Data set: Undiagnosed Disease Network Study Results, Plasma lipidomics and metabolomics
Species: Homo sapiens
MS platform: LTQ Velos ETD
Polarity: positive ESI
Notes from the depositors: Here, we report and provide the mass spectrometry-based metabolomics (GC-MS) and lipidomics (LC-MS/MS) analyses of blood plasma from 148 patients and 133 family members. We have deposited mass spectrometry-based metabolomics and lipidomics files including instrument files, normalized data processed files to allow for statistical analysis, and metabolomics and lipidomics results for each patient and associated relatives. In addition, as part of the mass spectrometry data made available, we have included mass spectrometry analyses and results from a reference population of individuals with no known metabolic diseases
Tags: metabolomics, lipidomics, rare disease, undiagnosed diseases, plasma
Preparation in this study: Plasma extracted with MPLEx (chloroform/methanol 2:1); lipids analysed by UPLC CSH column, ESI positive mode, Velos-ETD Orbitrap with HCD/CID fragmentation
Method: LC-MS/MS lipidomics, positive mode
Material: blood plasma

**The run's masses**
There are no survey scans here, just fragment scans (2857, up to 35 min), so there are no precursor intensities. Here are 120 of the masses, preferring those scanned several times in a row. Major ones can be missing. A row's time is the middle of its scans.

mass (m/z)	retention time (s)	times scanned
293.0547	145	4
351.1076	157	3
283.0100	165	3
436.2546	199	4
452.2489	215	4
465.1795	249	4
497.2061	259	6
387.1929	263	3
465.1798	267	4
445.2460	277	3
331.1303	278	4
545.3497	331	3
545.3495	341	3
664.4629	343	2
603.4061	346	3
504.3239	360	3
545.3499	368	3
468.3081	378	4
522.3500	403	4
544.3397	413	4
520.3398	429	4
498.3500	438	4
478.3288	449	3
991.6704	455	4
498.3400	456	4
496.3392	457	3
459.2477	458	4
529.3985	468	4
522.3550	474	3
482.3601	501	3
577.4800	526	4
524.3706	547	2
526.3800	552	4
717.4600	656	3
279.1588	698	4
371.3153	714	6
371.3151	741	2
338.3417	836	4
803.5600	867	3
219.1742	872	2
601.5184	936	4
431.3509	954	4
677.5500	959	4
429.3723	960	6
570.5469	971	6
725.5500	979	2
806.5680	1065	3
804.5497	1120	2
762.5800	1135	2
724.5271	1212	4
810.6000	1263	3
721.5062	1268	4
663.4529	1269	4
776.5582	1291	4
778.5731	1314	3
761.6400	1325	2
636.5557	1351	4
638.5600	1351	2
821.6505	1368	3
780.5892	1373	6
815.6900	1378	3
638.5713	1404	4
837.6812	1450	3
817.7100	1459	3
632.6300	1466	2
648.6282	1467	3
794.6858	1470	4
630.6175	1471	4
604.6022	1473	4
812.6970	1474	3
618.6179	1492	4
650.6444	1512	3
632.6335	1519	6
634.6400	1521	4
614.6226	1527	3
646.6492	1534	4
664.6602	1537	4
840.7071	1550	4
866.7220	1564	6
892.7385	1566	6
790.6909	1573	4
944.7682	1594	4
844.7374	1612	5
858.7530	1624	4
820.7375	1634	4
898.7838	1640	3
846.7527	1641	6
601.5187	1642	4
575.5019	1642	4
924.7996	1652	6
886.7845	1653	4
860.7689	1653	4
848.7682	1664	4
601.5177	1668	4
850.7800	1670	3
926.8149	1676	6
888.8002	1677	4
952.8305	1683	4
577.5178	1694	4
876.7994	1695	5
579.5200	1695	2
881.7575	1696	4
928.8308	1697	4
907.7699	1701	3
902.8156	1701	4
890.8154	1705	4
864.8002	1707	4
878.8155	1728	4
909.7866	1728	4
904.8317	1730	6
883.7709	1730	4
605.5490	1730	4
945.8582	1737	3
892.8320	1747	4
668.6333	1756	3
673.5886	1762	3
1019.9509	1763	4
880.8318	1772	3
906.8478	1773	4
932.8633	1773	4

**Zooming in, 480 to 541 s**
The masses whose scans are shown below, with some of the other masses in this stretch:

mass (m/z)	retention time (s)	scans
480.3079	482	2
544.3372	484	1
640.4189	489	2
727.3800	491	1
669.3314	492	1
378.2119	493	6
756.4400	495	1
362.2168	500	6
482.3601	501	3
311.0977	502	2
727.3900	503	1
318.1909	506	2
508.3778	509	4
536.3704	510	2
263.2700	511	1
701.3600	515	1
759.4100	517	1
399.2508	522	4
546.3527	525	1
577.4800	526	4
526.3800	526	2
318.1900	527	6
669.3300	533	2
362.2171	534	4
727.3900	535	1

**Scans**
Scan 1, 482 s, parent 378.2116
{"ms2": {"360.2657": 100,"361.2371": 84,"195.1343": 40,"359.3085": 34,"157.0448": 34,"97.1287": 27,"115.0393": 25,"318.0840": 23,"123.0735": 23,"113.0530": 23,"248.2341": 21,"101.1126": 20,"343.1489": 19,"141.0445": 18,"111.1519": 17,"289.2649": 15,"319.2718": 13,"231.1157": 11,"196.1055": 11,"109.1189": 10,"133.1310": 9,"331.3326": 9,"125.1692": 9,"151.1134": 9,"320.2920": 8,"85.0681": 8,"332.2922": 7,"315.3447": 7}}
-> Ion formula probably C17H32NO8+. This scan alone may not settle the call. Some main peaks are unassigned, so the spectrum may be mixed.

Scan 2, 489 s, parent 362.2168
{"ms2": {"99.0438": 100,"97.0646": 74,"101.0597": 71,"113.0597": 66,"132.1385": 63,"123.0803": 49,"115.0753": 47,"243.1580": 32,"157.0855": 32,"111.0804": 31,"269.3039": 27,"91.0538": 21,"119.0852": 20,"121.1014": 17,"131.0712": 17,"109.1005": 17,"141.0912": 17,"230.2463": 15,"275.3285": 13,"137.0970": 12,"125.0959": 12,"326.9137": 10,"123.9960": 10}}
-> Ion formula C17H32NO7+; adduct and structure open. (p = 0.97).
Annotated peaks:
- 243.1580 C13H23O4+
- 157.0855 C8H13O3+
- 141.0912 C8H13O2+
- 137.0970 C9H13O+
- 131.0712 C6H11O3+
- 125.0959 C8H13O+
- 123.0803 C8H11O+
- 121.1014 C9H13+
- 119.0852 C9H11+
- 115.0753 C6H11O2+
- 113.0597 C6H9O2+
- 111.0804 C7H11O+
- 109.1005 C8H13+
- 101.0597 C5H9O2+
- 99.0438 C5H7O2+
- 97.0646 C6H9O+
- 91.0538 C7H7+

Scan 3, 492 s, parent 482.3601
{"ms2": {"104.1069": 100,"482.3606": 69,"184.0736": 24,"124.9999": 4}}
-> Probably LPC O-16:0, C24H52NO6P, as [M+H]+. (p = 0.84).
Annotated peaks:
- 482.3606 precursor
- 184.0736 C5H15NO4P+
- 124.9999 C2H6O4P+
- 104.1069 C5H14NO+

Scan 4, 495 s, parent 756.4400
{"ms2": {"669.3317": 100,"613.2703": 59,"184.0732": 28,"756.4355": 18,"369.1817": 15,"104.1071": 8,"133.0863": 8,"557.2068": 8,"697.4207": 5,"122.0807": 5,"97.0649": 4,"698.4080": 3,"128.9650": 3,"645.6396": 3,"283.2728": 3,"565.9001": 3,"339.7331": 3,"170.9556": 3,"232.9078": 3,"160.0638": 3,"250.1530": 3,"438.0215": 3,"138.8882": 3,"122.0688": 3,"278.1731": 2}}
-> Small ions: 133.0863 C6H13O3+, 104.1071 C5H14NO+. No formula scored well. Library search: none.

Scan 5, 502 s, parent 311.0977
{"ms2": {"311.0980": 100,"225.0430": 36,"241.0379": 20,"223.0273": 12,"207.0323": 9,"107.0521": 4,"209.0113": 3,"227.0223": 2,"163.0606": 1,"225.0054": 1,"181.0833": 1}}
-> Likely siloxane background ion. (p = 0.95)

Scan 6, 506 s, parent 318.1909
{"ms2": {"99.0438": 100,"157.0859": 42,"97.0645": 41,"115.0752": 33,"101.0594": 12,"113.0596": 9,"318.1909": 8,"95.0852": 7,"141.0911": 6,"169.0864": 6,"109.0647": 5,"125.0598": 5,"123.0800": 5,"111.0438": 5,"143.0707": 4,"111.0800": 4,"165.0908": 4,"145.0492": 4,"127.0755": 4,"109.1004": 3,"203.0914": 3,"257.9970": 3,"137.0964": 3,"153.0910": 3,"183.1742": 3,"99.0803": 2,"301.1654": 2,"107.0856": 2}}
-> Ion formula C15H28NO6+; adduct and structure open. (p = 0.98).
Annotated peaks:
- 318.1909 precursor
- 169.0864 C9H13O3+
- 165.0908 C10H13O2+
- 157.0859 C8H13O3+
- 143.0707 C7H11O3+
- 141.0911 C8H13O2+
- 125.0598 C7H9O2+
- 123.0800 C8H11O+
- 115.0752 C6H11O2+
- 113.0596 C6H9O2+
- 111.0800 C7H11O+
- 111.0438 C6H7O2+
- 109.0647 C7H9O+
- 101.0594 C5H9O2+
- 99.0438 C5H7O2+
- 97.0645 C6H9O+
- 95.0852 C7H11+

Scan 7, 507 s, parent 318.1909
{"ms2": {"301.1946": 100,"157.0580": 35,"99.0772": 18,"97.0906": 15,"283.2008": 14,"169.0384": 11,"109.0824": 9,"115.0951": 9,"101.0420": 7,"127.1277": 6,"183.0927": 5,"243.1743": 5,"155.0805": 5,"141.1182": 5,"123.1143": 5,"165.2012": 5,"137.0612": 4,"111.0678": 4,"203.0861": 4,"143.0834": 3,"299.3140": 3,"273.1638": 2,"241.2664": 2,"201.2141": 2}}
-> Ion formula C15H28NO6+; adduct and structure open. This scan alone may not settle the call. Some main peaks are unassigned, so the spectrum may be mixed.

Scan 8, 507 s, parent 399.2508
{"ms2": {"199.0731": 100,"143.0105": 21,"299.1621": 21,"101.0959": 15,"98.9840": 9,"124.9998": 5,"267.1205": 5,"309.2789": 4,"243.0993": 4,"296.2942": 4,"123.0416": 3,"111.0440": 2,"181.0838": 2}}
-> Formula C18H39O7P, ion [M+H]+. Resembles Tri(butoxyethyl)phosphate (CCCCOCCOP(=O)(OCCOCCCC)OCCOCCCC) but not peak for peak; possibly an isomer. Compound class: Organic acids and derivatives / Organic phosphoric acids and derivatives.
Annotated peaks:
- 299.1621 C12H28O6P+
- 243.0993 C8H20O6P+
- 199.0731 C6H16O5P+
- 143.0105 C2H8O5P+
- 124.9998 C2H6O4P+
- 101.0959 C6H13O+
- 98.9840 H4O4P+

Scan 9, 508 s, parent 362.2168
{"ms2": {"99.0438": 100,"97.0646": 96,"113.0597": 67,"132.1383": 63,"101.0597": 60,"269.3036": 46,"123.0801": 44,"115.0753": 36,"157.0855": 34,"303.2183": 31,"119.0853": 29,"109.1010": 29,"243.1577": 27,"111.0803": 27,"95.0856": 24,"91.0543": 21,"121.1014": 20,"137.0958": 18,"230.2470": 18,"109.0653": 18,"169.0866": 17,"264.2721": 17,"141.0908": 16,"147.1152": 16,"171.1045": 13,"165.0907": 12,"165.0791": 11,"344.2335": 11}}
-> Ion formula C17H32NO7+; adduct and structure open. (p = 0.97).
Annotated peaks:
- 230.2470 C14H32NO+
- 171.1045 C12H13N+•
- 169.0866 C9H13O3+
- 165.0907 C10H13O2+
- 165.0791 C9H11NO2+•
- 157.0855 C8H13O3+
- 141.0908 C8H13O2+
- 137.0958 C9H13O+
- 123.0801 C8H11O+
- 121.1014 C9H13+
- 119.0853 C9H11+
- 115.0753 C6H11O2+
- 113.0597 C6H9O2+
- 111.0803 C7H11O+
- 109.1010 C8H13+
- 109.0653 C7H9O+
- 101.0597 C5H9O2+
- 99.0438 C5H7O2+
- 97.0646 C6H9O+
- 95.0856 C7H11+
- 91.0543 C7H7+

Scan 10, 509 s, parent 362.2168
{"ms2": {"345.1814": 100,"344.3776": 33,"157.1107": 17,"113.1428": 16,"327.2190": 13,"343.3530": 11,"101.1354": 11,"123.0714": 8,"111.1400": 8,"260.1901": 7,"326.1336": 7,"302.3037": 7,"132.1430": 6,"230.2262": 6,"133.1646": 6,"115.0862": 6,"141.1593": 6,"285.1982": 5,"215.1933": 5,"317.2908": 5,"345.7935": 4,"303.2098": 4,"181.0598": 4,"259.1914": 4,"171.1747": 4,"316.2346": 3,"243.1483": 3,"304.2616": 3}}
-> Ion formula C17H32NO7+; adduct and structure open. This scan alone may not settle the call.

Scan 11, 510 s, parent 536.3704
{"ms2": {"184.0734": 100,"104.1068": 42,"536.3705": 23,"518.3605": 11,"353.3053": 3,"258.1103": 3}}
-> lysophosphatidylcholine; LPC 19:1; C27H54NO7P; [M+H]+.
Annotated peaks:
- 536.3705 precursor
- 518.3605 C27H53NO6P+
- 184.0734 C5H15NO4P+
- 104.1068 C5H14NO+

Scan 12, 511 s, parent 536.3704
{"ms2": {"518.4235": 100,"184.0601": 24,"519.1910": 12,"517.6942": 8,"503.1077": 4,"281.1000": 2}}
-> Ion formula C27H55NO7P+; adduct and structure open. This scan alone may not settle the call. Some main peaks are unassigned, so the spectrum may be mixed.

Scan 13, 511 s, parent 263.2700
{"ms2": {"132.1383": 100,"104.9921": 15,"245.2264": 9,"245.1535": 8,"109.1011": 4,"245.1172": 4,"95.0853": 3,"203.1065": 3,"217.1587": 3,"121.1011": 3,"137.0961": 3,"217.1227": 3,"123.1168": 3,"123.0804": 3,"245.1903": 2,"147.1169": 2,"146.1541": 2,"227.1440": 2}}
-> Ion formula probably C14H35N2O2+. (p = 0.74).
Annotated peaks:
- 132.1383 C7H18NO+
- 109.1011 C8H13+

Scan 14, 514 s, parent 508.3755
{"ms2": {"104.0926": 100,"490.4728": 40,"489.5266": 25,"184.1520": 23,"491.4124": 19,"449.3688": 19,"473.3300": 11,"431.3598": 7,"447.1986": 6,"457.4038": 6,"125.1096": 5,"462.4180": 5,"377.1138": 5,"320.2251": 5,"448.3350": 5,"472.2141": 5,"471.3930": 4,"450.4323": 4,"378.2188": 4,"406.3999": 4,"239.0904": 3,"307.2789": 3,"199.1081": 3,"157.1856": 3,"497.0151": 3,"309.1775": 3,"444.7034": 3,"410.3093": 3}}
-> Ion formula probably C26H55NO6P+.

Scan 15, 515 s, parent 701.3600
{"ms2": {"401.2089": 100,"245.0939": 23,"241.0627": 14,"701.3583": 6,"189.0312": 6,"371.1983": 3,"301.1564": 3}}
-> Ion formula probably C35H59O10P2+. (p = 0.75).
Annotated peaks:
- 701.3583 precursor
- 401.2089 C20H34O6P+
- 245.0939 C11H18O4P+
- 241.0627 C11H14O4P+
- 189.0312 C7H10O4P+

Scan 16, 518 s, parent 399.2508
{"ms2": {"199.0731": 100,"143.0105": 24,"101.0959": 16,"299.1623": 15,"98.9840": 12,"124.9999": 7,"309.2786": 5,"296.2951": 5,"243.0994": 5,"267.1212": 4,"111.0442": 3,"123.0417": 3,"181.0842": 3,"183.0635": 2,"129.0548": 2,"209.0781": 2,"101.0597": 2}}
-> C18H39O7P, [M+H]+: Tri(butoxyethyl)phosphate or an isomer (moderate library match). CCCCOCCOP(=O)(OCCOCCCC)OCCOCCCC. Belongs to Organic acids and derivatives > Organic phosphoric acids and derivatives.
Annotated peaks:
- 299.1623 C12H28O6P+
- 243.0994 C8H20O6P+
- 199.0731 C6H16O5P+
- 143.0105 C2H8O5P+
- 124.9999 C2H6O4P+

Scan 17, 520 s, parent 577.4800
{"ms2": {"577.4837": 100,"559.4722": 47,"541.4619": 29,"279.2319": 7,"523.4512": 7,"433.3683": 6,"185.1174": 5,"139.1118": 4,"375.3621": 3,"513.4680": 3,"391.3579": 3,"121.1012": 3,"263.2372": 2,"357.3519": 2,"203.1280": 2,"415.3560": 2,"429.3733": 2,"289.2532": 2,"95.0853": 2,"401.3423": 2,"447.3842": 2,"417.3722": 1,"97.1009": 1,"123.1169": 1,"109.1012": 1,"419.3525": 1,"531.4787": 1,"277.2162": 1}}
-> Ion formula C36H65O5+; adduct and structure open. (p = 0.99).
Annotated peaks:
- 577.4837 precursor
- 559.4722 C36H63O4+
- 541.4619 C36H61O3+
- 523.4512 C36H59O2+
- 513.4680 C35H61O2+
- 433.3683 C28H49O3+
- 429.3733 C29H49O2+
- 415.3560 C28H47O2+
- 391.3579 C26H47O2+
- 375.3621 C26H47O+
- 357.3519 C26H45+
- 279.2319 C18H31O2+
- 263.2372 C18H31O+
- 203.1280 C10H19O4+
- 185.1174 C10H17O3+
- 139.1118 C9H15O+
- 121.1012 C9H13+

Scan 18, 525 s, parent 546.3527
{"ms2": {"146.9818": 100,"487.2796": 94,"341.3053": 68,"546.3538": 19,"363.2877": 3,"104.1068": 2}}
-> Probably LPC 18:0, C26H54NO7P, as [M+Na]+. (p = 0.74).
Annotated peaks:
- 546.3538 precursor
- 487.2796 C23H45NaO7P+
- 341.3053 C21H41O3+
- 146.9818 C2H5NaO4P+

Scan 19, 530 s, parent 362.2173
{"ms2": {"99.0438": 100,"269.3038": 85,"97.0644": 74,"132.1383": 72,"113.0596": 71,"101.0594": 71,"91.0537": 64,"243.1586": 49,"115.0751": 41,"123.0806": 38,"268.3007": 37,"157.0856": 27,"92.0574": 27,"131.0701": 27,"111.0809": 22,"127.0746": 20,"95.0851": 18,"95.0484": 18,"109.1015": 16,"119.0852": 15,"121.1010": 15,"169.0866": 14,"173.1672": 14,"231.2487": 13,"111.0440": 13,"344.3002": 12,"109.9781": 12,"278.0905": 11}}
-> Ion formula C17H32NO7+; adduct and structure open. (p = 0.97).
Annotated peaks:
- 243.1586 C13H23O4+
- 169.0866 C9H13O3+
- 157.0856 C8H13O3+
- 131.0701 C6H11O3+
- 127.0746 C7H11O2+
- 123.0806 C8H11O+
- 121.1010 C9H13+
- 119.0852 C9H11+
- 115.0751 C6H11O2+
- 113.0596 C6H9O2+
- 111.0809 C7H11O+
- 111.0440 C6H7O2+
- 109.1015 C8H13+
- 101.0594 C5H9O2+
- 99.0438 C5H7O2+
- 97.0644 C6H9O+
- 95.0851 C7H11+
- 95.0484 C6H7O+
- 91.0537 C7H7+

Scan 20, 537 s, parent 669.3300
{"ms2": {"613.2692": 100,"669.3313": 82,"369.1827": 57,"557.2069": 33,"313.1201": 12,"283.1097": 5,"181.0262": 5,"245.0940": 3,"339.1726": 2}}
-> Losses from the precursor: C4H8 to 613.2692. Ranked ion formulas (unconfirmed): C41H46N2NaO5+, score 0.30. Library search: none.

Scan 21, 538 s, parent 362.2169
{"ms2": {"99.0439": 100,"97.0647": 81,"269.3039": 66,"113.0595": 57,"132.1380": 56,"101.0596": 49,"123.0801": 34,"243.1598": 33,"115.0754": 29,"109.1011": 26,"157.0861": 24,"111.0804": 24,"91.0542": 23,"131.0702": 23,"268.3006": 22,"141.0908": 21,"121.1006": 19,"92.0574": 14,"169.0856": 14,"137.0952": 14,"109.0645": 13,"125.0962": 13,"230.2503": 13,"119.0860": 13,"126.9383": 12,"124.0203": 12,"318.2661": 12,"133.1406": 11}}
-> Ion formula C17H32NO7+; adduct and structure open. (p = 0.97).
Annotated peaks:
- 243.1598 C13H23O4+
- 169.0856 C9H13O3+
- 157.0861 C8H13O3+
- 141.0908 C8H13O2+
- 137.0952 C9H13O+
- 131.0702 C6H11O3+
- 125.0962 C8H13O+
- 123.0801 C8H11O+
- 121.1006 C9H13+
- 119.0860 C9H11+
- 115.0754 C6H11O2+
- 113.0595 C6H9O2+
- 111.0804 C7H11O+
- 109.1011 C8H13+
- 109.0645 C7H9O+
- 101.0596 C5H9O2+
- 99.0439 C5H7O2+
- 97.0647 C6H9O+
- 91.0542 C7H7+

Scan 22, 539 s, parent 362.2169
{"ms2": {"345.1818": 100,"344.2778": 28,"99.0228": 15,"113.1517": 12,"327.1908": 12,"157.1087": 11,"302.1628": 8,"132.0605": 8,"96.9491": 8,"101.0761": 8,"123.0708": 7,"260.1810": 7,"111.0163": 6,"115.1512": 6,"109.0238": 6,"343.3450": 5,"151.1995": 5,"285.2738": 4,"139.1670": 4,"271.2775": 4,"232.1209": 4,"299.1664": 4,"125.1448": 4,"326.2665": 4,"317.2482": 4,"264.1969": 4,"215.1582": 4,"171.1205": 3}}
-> Ion formula C17H32NO7+; adduct and structure open. This scan alone may not settle the call. Some main peaks are unassigned, so the spectrum may be mixed.

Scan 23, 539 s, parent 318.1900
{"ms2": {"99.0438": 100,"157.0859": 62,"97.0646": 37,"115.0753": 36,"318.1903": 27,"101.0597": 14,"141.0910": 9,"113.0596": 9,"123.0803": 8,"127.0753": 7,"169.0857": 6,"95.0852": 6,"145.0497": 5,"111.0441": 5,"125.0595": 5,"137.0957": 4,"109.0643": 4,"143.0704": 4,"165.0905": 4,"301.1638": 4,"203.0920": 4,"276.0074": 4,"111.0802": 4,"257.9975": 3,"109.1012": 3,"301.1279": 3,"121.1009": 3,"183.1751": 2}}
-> C15H28NO6+; most likely C15H24O6 as [M+NH4]+. No structure assigned. (p = 0.93).
Annotated peaks:
- 318.1903 precursor
- 301.1638 C15H25O6+
- 203.0920 C9H15O5+
- 169.0857 C9H13O3+
- 165.0905 C10H13O2+
- 157.0859 C8H13O3+
- 145.0497 C6H9O4+
- 143.0704 C7H11O3+
- 141.0910 C8H13O2+
- 137.0957 C9H13O+
- 127.0753 C7H11O2+
- 125.0595 C7H9O2+
- 123.0803 C8H11O+
- 115.0753 C6H11O2+
- 113.0596 C6H9O2+
- 111.0441 C6H7O2+
- 109.0643 C7H9O+
- 101.0597 C5H9O2+
- 99.0438 C5H7O2+
- 97.0646 C6H9O+
- 95.0852 C7H11+

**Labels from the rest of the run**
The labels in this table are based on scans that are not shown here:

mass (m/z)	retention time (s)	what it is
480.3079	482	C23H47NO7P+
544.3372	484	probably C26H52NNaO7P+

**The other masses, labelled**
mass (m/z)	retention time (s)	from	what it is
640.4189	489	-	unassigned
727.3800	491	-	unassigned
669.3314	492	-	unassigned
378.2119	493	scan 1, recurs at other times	tentatively C17H32NO8+ (the spectrum may be mixed) (perhaps background, or a peak's tail)
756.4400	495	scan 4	unassigned
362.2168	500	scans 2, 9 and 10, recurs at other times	C17H32NO7+ (perhaps background, or a peak's tail)
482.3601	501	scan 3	likely LPC O-16:0, C24H52NO6P [M+H]+
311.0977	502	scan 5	probably a siloxane background ion
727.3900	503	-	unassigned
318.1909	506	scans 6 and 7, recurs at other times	C15H28NO6+ (perhaps background, or a peak's tail)
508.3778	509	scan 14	tentatively C26H55NO6P+
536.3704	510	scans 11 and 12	LPC 19:1, C27H54NO7P [M+H]+
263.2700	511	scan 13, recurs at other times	tentatively C14H35N2O2+ (perhaps background, or a peak's tail)
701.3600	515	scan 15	tentatively C35H59O10P2+
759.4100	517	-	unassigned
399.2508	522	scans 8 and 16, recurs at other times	tentatively Tri(butoxyethyl)phosphate or an isomer, C18H39O7P [M+H]+, usually a lab contaminant (perhaps background, or a peak's tail)
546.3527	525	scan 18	likely LPC 18:0, C26H54NO7P [M+Na]+
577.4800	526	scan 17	C36H65O5+
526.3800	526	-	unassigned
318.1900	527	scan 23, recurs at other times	probably C15H24O6 [M+NH4]+ (perhaps background, or a peak's tail)
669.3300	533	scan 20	unassigned
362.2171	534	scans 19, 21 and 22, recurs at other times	C17H32NO7+ (perhaps background, or a peak's tail)
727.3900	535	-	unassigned